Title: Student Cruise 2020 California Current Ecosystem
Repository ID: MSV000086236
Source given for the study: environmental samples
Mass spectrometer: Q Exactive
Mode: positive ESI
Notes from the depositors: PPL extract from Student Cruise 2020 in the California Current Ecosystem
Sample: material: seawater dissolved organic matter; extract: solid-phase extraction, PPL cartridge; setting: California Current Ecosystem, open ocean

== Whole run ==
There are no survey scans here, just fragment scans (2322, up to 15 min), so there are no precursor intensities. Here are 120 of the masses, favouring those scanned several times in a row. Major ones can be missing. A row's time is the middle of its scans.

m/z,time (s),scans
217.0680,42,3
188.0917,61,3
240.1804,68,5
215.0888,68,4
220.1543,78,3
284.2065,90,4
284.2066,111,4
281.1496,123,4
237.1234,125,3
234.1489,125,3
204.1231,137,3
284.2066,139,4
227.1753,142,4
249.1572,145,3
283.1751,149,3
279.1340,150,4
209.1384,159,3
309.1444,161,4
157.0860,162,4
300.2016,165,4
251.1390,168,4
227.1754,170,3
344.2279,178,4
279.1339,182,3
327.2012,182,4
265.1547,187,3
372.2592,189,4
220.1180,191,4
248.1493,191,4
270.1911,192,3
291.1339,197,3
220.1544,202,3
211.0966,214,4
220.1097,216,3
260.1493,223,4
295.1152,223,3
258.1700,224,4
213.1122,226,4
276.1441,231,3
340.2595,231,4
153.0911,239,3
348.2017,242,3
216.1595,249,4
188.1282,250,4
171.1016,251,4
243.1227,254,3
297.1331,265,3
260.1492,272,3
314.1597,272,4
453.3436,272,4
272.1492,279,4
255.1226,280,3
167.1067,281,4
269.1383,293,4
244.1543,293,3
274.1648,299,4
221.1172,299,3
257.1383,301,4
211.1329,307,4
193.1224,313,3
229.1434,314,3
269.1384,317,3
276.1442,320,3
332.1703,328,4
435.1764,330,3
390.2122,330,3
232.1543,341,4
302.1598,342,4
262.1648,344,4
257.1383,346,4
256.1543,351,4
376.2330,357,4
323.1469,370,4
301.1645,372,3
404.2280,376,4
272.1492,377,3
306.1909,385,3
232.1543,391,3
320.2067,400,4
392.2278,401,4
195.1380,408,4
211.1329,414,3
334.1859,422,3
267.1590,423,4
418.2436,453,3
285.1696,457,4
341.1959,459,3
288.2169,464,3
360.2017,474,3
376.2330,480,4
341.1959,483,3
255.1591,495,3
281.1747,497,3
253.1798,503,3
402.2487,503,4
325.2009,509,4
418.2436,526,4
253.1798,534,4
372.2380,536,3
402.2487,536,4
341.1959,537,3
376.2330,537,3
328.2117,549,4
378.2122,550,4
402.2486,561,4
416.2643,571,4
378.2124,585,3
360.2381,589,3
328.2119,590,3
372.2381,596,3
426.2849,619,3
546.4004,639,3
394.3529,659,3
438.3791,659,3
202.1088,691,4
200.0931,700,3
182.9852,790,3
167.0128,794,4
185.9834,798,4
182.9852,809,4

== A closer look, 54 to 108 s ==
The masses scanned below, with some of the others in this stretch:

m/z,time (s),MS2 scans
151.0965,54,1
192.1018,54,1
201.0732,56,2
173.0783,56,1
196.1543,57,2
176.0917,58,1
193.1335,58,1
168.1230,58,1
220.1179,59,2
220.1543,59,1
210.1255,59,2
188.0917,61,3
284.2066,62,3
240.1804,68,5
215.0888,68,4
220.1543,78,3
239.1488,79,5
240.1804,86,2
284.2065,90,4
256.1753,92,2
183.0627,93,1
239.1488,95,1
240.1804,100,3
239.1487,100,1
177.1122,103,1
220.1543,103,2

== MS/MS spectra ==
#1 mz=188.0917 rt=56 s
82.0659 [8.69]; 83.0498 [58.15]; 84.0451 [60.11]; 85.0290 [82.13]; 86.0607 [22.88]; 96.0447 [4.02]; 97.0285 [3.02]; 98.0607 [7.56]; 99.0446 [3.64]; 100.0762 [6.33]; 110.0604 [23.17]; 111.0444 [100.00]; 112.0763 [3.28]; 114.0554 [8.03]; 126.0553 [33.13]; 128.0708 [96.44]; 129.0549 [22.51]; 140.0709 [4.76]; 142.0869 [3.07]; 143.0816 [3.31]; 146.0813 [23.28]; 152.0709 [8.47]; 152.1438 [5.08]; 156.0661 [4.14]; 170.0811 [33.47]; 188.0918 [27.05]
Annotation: The ion is C8H14NO4+. Possibly formed in the source. Estimated probability 1.00.
Peaks: m/z 82.0659 C5H8N+; m/z 83.0498 C5H7O+; m/z 84.0451 C4H6NO+; m/z 85.0290 C4H5O2+; m/z 86.0607 C4H8NO+; m/z 96.0447 C5H6NO+ (loss of C3H8O3); m/z 98.0607 C5H8NO+ (loss of C3H6O3); m/z 100.0762 C5H10NO+ (loss of C3H4O3); m/z 110.0604 C6H8NO+ (loss of C2H6O3); m/z 111.0444 C6H7O2+ (loss of C2H7NO2); m/z 114.0554 C5H8NO2+ (loss of C3H6O2); m/z 126.0553 C6H8NO2+ (loss of C2H6O2); m/z 128.0708 C6H10NO2+ (loss of C2H4O2); m/z 129.0549 C6H9O3+ (loss of C2H5NO); m/z 140.0709 C7H10NO2+ (loss of CH4O2); m/z 146.0813 C6H12NO3+ (loss of C2H2O); m/z 152.0709 C8H10NO2+ (loss of 2 H2O); m/z 156.0661 C7H10NO3+ (loss of CH4O); m/z 170.0811 C8H12NO3+ (loss of H2O); m/z 188.0918 precursor

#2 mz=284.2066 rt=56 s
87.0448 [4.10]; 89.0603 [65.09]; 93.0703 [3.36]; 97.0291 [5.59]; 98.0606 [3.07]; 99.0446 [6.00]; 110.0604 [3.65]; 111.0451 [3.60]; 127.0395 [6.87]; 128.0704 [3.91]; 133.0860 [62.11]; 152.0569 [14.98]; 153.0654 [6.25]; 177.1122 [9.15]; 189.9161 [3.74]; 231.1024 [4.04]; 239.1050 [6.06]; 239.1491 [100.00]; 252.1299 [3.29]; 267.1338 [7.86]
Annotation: [M+NH4]+ of C12H26O6; best candidate, uncertain: 3,6,9,12,15-Pentaoxaheptadecan-1-ol, CCOCCOCCOCCOCCOCCO. Estimated probability 0.52.
Structure candidates for C12H26O6 [M+NH4]+, most likely first: 3,6,9,12,15-Pentaoxaheptadecan-1-ol, CCOCCOCCOCCOCCOCCO (0.52); none of these (0.48)
Peaks: m/z 87.0448 C4H7O2+; m/z 89.0603 C4H9O2+; m/z 97.0291 C5H5O2+; m/z 99.0446 C5H7O2+; m/z 127.0395 C6H7O3+; m/z 133.0860 C6H13O3+; m/z 239.1491 C10H23O6+ (loss of C2H7N)

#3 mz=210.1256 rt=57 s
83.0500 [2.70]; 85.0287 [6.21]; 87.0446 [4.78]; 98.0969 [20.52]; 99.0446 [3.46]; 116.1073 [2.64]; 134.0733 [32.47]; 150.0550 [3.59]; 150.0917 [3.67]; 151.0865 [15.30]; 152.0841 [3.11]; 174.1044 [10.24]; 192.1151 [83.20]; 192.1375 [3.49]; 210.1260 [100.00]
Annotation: Mass differences fit H2O to 192.1151, 2 H2O to 174.1044. Fragments with one fitting formula: 98.0969 C6H12N+, 87.0446 C4H7O2+, 85.0287 C4H5O2+. Candidate ion formulas, none certain: C8H21NO3P+ 0.85. The first would be C8H20NO3P as [M+H]+. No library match.

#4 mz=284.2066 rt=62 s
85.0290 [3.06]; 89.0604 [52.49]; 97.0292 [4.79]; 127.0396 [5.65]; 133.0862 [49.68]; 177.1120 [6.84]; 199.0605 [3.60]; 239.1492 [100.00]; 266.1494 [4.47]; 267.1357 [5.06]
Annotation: [M+NH4]+ of C12H26O6; best candidate, uncertain: 3,6,9,12,15-Pentaoxaheptadecan-1-ol, CCOCCOCCOCCOCCOCCO. Estimated probability 0.53. Likely class: Organooxygen compounds.
Structure candidates for C12H26O6 [M+NH4]+, most likely first: 3,6,9,12,15-Pentaoxaheptadecan-1-ol, CCOCCOCCOCCOCCOCCO (0.53); none of these (0.47)
Peaks: m/z 89.0604 C4H9O2+; m/z 97.0292 C5H5O2+; m/z 127.0396 C6H7O3+; m/z 133.0862 C6H13O3+; m/z 239.1492 C10H23O6+ (loss of C2H7N)

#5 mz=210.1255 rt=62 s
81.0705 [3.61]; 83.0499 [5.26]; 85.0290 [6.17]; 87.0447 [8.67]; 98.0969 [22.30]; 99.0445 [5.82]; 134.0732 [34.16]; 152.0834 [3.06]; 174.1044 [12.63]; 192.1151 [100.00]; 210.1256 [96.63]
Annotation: Ion C8H21NO3P+; neutral C8H20NO3P, RDBE 0; structure open.
Peaks: m/z 98.0969 C6H12N+; m/z 210.1256 precursor

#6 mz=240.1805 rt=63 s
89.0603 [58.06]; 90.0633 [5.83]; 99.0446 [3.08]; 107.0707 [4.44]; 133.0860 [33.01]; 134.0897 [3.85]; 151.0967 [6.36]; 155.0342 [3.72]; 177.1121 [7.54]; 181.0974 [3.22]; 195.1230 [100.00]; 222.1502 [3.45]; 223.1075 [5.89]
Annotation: C10H26NO5+; most likely C10H22O5 as [M+NH4]+. No structure assigned. Estimated probability 0.92.
Structure candidates for C10H22O5 [M+NH4]+, most likely first: 3,6,9,12-Tetraoxatetradecan-1-ol, CCOCCOCCOCCOCCO (0.43); none of these (0.57)
Peaks: m/z 89.0603 C4H9O2+; m/z 107.0707 C4H11O3+; m/z 151.0967 C6H15O4+ (loss of C4H11NO); m/z 177.1121 C8H17O4+; m/z 195.1230 C8H19O5+ (loss of C2H7N)

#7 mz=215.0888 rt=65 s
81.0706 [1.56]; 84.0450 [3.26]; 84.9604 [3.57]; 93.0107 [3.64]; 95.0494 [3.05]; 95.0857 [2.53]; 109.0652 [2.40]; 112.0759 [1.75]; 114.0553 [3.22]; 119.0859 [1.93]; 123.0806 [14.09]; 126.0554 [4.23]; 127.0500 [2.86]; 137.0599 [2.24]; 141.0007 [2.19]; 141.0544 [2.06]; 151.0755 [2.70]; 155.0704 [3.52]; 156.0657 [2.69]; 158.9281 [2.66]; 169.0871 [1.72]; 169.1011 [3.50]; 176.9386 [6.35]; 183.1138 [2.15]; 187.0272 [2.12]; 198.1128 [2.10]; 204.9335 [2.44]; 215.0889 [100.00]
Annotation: Tentative composition C8H16NaO5+. This scan alone may not settle the call.

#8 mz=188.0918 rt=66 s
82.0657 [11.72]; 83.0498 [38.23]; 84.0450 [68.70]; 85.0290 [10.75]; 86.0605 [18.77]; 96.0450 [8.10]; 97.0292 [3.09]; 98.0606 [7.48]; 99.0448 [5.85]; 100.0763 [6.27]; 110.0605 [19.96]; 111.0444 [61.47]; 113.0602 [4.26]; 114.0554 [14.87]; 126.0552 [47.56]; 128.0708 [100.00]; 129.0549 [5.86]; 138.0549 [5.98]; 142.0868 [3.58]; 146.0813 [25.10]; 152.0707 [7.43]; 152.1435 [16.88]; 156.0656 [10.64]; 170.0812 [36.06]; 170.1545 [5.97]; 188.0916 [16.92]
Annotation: The ion is C8H14NO4+. Estimated probability 1.00.
Peaks: m/z 82.0657 C5H8N+; m/z 83.0498 C5H7O+; m/z 84.0450 C4H6NO+; m/z 85.0290 C4H5O2+; m/z 86.0605 C4H8NO+; m/z 96.0450 C5H6NO+ (loss of C3H8O3); m/z 98.0606 C5H8NO+ (loss of C3H6O3); m/z 99.0448 C5H7O2+ (loss of C3H7NO2); m/z 100.0763 C5H10NO+ (loss of C3H4O3); m/z 110.0605 C6H8NO+ (loss of C2H6O3); m/z 111.0444 C6H7O2+ (loss of C2H7NO2); m/z 113.0602 C6H9O2+ (loss of C2H5NO2); m/z 114.0554 C5H8NO2+ (loss of C3H6O2); m/z 126.0552 C6H8NO2+ (loss of C2H6O2); m/z 128.0708 C6H10NO2+ (loss of C2H4O2); m/z 129.0549 C6H9O3+ (loss of C2H5NO); m/z 138.0549 C7H8NO2+; m/z 146.0813 C6H12NO3+ (loss of C2H2O); m/z 152.0707 C8H10NO2+ (loss of 2 H2O); m/z 156.0656 C7H10NO3+ (loss of CH4O); m/z 170.0812 C8H12NO3+ (loss of H2O); m/z 188.0916 precursor

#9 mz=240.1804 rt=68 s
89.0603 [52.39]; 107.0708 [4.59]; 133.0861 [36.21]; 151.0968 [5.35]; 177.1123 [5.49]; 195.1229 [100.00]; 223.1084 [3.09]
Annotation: Likely 3,6,9,12-Tetraoxatetradecan-1-ol, CCOCCOCCOCCOCCO (C10H22O5, [M+NH4]+). Estimated probability 0.72. Likely class: Organooxygen compounds.
Structure candidates for C10H22O5 [M+NH4]+, most likely first: 3,6,9,12-Tetraoxatetradecan-1-ol, CCOCCOCCOCCOCCO (0.72); none of these (0.28)
Peaks: m/z 89.0603 C4H9O2+; m/z 107.0708 C4H11O3+; m/z 151.0968 C6H15O4+ (loss of C4H11NO); m/z 177.1123 C8H17O4+; m/z 195.1229 C8H19O5+ (loss of C2H7N)

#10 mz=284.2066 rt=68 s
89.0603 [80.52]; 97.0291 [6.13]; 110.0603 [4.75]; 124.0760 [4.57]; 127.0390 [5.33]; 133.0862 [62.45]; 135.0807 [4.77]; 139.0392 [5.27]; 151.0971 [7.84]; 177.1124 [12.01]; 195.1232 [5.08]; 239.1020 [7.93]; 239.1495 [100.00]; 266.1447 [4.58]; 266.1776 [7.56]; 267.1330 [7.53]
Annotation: C12H30NO6+; most likely C12H26O6 as [M+NH4]+. No structure assigned. Estimated probability 0.90.
Structure candidates for C12H26O6 [M+NH4]+, most likely first: 3,6,9,12,15-Pentaoxaheptadecan-1-ol, CCOCCOCCOCCOCCOCCO (0.41); none of these (0.59)
Peaks: m/z 89.0603 C4H9O2+; m/z 97.0291 C5H5O2+; m/z 127.0390 C6H7O3+; m/z 133.0862 C6H13O3+; m/z 135.0807 C9H11O+; m/z 151.0971 C6H15O4+; m/z 195.1232 C8H19O5+ (loss of C4H11NO); m/z 239.1495 C10H23O6+ (loss of C2H7N)

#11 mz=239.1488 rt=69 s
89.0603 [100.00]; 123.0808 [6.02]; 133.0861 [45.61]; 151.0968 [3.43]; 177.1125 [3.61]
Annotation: Likely pentaethylene glycol, OCCOCCOCCOCCOCCO (C10H22O6, [M+H]+). Estimated probability 0.88.
Structure candidates for C10H22O6 [M+H]+, most likely first: pentaethylene glycol, OCCOCCOCCOCCOCCO (0.88); none of these (0.12)
Peaks: m/z 89.0603 C4H9O2+; m/z 133.0861 C6H13O3+

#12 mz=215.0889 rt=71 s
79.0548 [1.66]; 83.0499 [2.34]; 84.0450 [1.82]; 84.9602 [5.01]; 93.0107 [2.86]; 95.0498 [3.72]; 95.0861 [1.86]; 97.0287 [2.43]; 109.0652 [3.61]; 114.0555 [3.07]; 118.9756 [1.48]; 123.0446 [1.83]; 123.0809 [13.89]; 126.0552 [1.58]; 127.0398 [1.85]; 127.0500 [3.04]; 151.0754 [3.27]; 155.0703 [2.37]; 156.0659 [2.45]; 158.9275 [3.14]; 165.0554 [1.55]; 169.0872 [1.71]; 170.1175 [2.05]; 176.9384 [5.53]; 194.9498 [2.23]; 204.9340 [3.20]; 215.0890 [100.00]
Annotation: Tentative composition C8H16NaO5+. This scan alone may not settle the call.

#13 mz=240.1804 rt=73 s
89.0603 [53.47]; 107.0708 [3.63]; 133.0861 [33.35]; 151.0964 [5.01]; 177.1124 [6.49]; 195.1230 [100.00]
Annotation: Likely 3,6,9,12-Tetraoxatetradecan-1-ol, CCOCCOCCOCCOCCO (C10H22O5, [M+NH4]+). Estimated probability 0.73.
Structure candidates for C10H22O5 [M+NH4]+, most likely first: 3,6,9,12-Tetraoxatetradecan-1-ol, CCOCCOCCOCCOCCO (0.73); none of these (0.27)
Peaks: m/z 89.0603 C4H9O2+; m/z 151.0964 C6H15O4+ (loss of C4H11NO); m/z 177.1124 C8H17O4+; m/z 195.1230 C8H19O5+ (loss of C2H7N)

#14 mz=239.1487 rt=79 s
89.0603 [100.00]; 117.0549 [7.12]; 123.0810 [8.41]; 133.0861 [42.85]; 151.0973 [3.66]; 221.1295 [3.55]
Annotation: The ion is C10H23O6+. Possibly formed in the source. Estimated probability 1.00.
Peaks: m/z 89.0603 C4H9O2+; m/z 117.0549 C5H9O3+; m/z 133.0861 C6H13O3+

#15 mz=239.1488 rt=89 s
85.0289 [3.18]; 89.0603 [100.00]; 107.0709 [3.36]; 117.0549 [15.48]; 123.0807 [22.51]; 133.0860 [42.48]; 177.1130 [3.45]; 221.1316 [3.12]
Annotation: The ion is C10H23O6+. Possibly formed in the source. Estimated probability 1.00.
Peaks: m/z 89.0603 C4H9O2+; m/z 117.0549 C5H9O3+; m/z 133.0860 C6H13O3+

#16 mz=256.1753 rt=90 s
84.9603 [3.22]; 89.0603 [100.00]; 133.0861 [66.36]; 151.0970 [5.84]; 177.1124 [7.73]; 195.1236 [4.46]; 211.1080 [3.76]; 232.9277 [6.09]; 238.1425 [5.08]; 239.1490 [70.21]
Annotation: [M+NH4]+ of C10H22O6: pentaethylene glycol, OCCOCCOCCOCCOCCO. Estimated probability 0.91. Likely class: Organooxygen compounds.
Structure candidates for C10H22O6 [M+NH4]+, most likely first: pentaethylene glycol, OCCOCCOCCOCCOCCO (0.91); none of these (0.09)
Peaks: m/z 89.0603 C4H9O2+; m/z 133.0861 C6H13O3+; m/z 151.0970 C6H15O4+; m/z 177.1124 C8H17O4+; m/z 195.1236 C8H19O5+ (loss of C2H7NO); m/z 239.1490 C10H23O6+ (loss of NH3)

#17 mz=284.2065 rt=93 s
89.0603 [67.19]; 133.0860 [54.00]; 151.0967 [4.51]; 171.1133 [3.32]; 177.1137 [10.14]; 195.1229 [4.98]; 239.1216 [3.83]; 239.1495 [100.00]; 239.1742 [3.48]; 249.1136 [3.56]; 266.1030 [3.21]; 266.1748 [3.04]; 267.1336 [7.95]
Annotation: C12H30NO6+; most likely C12H26O6 as [M+NH4]+. No structure assigned. Estimated probability 0.91. Likely class: Organooxygen compounds.
Structure candidates for C12H26O6 [M+NH4]+, most likely first: 3,6,9,12,15-Pentaoxaheptadecan-1-ol, CCOCCOCCOCCOCCOCCO (0.41); none of these (0.59)
Peaks: m/z 89.0603 C4H9O2+; m/z 133.0860 C6H13O3+; m/z 151.0967 C6H15O4+; m/z 195.1229 C8H19O5+ (loss of C4H11NO); m/z 239.1495 C10H23O6+ (loss of C2H7N)

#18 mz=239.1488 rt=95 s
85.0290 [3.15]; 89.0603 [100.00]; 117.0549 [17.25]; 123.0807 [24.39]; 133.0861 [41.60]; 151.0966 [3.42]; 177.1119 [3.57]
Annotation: The ion is C10H23O6+. Possibly formed in the source. Estimated probability 1.00.
Peaks: m/z 89.0603 C4H9O2+; m/z 117.0549 C5H9O3+; m/z 133.0861 C6H13O3+

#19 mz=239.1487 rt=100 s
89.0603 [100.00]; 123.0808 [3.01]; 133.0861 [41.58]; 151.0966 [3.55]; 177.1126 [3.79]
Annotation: The ion is C10H23O6+. Possibly formed in the source. Estimated probability 1.00.
Peaks: m/z 89.0603 C4H9O2+; m/z 133.0861 C6H13O3+

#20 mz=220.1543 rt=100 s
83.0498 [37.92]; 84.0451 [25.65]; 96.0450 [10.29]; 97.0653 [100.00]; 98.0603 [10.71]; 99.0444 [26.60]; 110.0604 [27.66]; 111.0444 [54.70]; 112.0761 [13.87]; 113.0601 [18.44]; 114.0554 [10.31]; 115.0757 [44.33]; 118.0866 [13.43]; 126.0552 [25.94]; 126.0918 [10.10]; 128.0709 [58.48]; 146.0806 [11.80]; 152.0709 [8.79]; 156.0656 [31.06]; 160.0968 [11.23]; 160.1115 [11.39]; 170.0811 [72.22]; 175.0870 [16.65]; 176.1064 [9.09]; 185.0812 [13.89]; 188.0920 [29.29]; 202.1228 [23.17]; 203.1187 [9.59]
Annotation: The ion is C10H22NO4+. Estimated probability 0.91.
Peaks: m/z 83.0498 C5H7O+; m/z 84.0451 C4H6NO+; m/z 96.0450 C5H6NO+; m/z 97.0653 C6H9O+; m/z 98.0603 C5H8NO+; m/z 99.0444 C5H7O2+; m/z 110.0604 C6H8NO+; m/z 111.0444 C6H7O2+; m/z 112.0761 C6H10NO+; m/z 113.0601 C6H9O2+; m/z 114.0554 C5H8NO2+; m/z 115.0757 C6H11O2+; m/z 118.0866 C5H12NO2+; m/z 126.0918 C7H12NO+; m/z 160.0968 C7H14NO3+ (loss of C3H8O)

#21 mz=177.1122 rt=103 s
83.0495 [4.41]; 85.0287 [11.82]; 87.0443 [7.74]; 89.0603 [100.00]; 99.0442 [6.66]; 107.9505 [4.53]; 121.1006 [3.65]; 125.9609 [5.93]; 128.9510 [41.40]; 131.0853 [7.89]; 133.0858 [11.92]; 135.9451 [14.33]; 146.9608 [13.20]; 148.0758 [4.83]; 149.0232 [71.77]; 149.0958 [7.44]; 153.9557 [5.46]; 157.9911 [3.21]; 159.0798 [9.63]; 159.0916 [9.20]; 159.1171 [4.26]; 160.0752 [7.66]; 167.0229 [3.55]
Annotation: The ion is C8H17O4+.

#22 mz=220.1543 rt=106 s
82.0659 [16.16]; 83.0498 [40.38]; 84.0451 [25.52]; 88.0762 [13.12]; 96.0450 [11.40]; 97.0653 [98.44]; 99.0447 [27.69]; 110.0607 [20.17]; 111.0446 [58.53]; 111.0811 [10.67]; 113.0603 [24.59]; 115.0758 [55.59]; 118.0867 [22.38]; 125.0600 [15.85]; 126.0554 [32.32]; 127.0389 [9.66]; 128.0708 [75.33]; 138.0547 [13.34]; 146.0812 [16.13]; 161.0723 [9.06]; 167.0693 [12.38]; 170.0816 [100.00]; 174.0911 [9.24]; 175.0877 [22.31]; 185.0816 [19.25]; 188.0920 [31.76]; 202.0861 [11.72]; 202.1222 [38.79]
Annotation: The ion is C10H22NO4+. Estimated probability 0.91.
Peaks: m/z 82.0659 C5H8N+; m/z 83.0498 C5H7O+; m/z 84.0451 C4H6NO+; m/z 88.0762 C4H10NO+; m/z 96.0450 C5H6NO+; m/z 97.0653 C6H9O+; m/z 99.0447 C5H7O2+; m/z 110.0607 C6H8NO+; m/z 111.0446 C6H7O2+; m/z 111.0811 C7H11O+; m/z 113.0603 C6H9O2+; m/z 115.0758 C6H11O2+; m/z 118.0867 C5H12NO2+; m/z 125.0600 C7H9O2+; m/z 146.0812 C6H12NO3+ (loss of C4H10O)

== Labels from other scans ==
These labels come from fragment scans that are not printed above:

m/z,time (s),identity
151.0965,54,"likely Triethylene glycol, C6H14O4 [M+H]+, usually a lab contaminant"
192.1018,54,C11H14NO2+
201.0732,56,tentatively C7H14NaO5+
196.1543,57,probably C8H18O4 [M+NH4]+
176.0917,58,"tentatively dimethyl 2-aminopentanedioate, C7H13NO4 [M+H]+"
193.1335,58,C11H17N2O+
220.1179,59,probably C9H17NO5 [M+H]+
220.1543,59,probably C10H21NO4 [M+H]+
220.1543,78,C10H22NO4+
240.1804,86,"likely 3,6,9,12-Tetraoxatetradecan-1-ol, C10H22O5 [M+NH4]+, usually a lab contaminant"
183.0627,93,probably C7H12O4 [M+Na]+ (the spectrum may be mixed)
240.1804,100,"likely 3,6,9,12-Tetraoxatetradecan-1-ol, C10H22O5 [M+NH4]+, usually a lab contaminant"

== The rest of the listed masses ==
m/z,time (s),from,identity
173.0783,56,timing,"probably [M+Na]+ of the molecule that gives 151.0965 (likely Triethylene glycol), usually a lab contaminant"
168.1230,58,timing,"probably [M+NH4]+ of the molecule that gives 151.0965 (likely Triethylene glycol), usually a lab contaminant"
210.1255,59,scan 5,C8H21NO3P+
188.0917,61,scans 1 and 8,C8H14NO4+
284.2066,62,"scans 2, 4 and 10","tentatively 3,6,9,12,15-Pentaoxaheptadecan-1-ol, C12H26O6 [M+NH4]+, usually a lab contaminant"
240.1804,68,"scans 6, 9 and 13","likely 3,6,9,12-Tetraoxatetradecan-1-ol, C10H22O5 [M+NH4]+, usually a lab contaminant"
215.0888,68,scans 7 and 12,tentatively C8H16NaO5+
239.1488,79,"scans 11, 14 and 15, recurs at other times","likely pentaethylene glycol, C10H22O6 [M+H]+, usually a lab contaminant (perhaps background, or a peak's tail)"
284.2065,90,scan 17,probably C12H26O6 [M+NH4]+
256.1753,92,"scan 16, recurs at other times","pentaethylene glycol, C10H22O6 [M+NH4]+, usually a lab contaminant (perhaps background, or a peak's tail)"
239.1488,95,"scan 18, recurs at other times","C10H23O6+ (perhaps background, or a peak's tail)"
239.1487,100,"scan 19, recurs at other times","C10H23O6+ (perhaps background, or a peak's tail)"
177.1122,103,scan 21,probably C8H17O4+
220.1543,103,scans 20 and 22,C10H22NO4+

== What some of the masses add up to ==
- At 54 s, 3 masses probably come from one molecule, likely Triethylene glycol (C6H14O4), usually a lab contaminant: 151.0965 [M+H]+, 173.0783 [M+Na]+ and 168.1230 [M+NH4]+.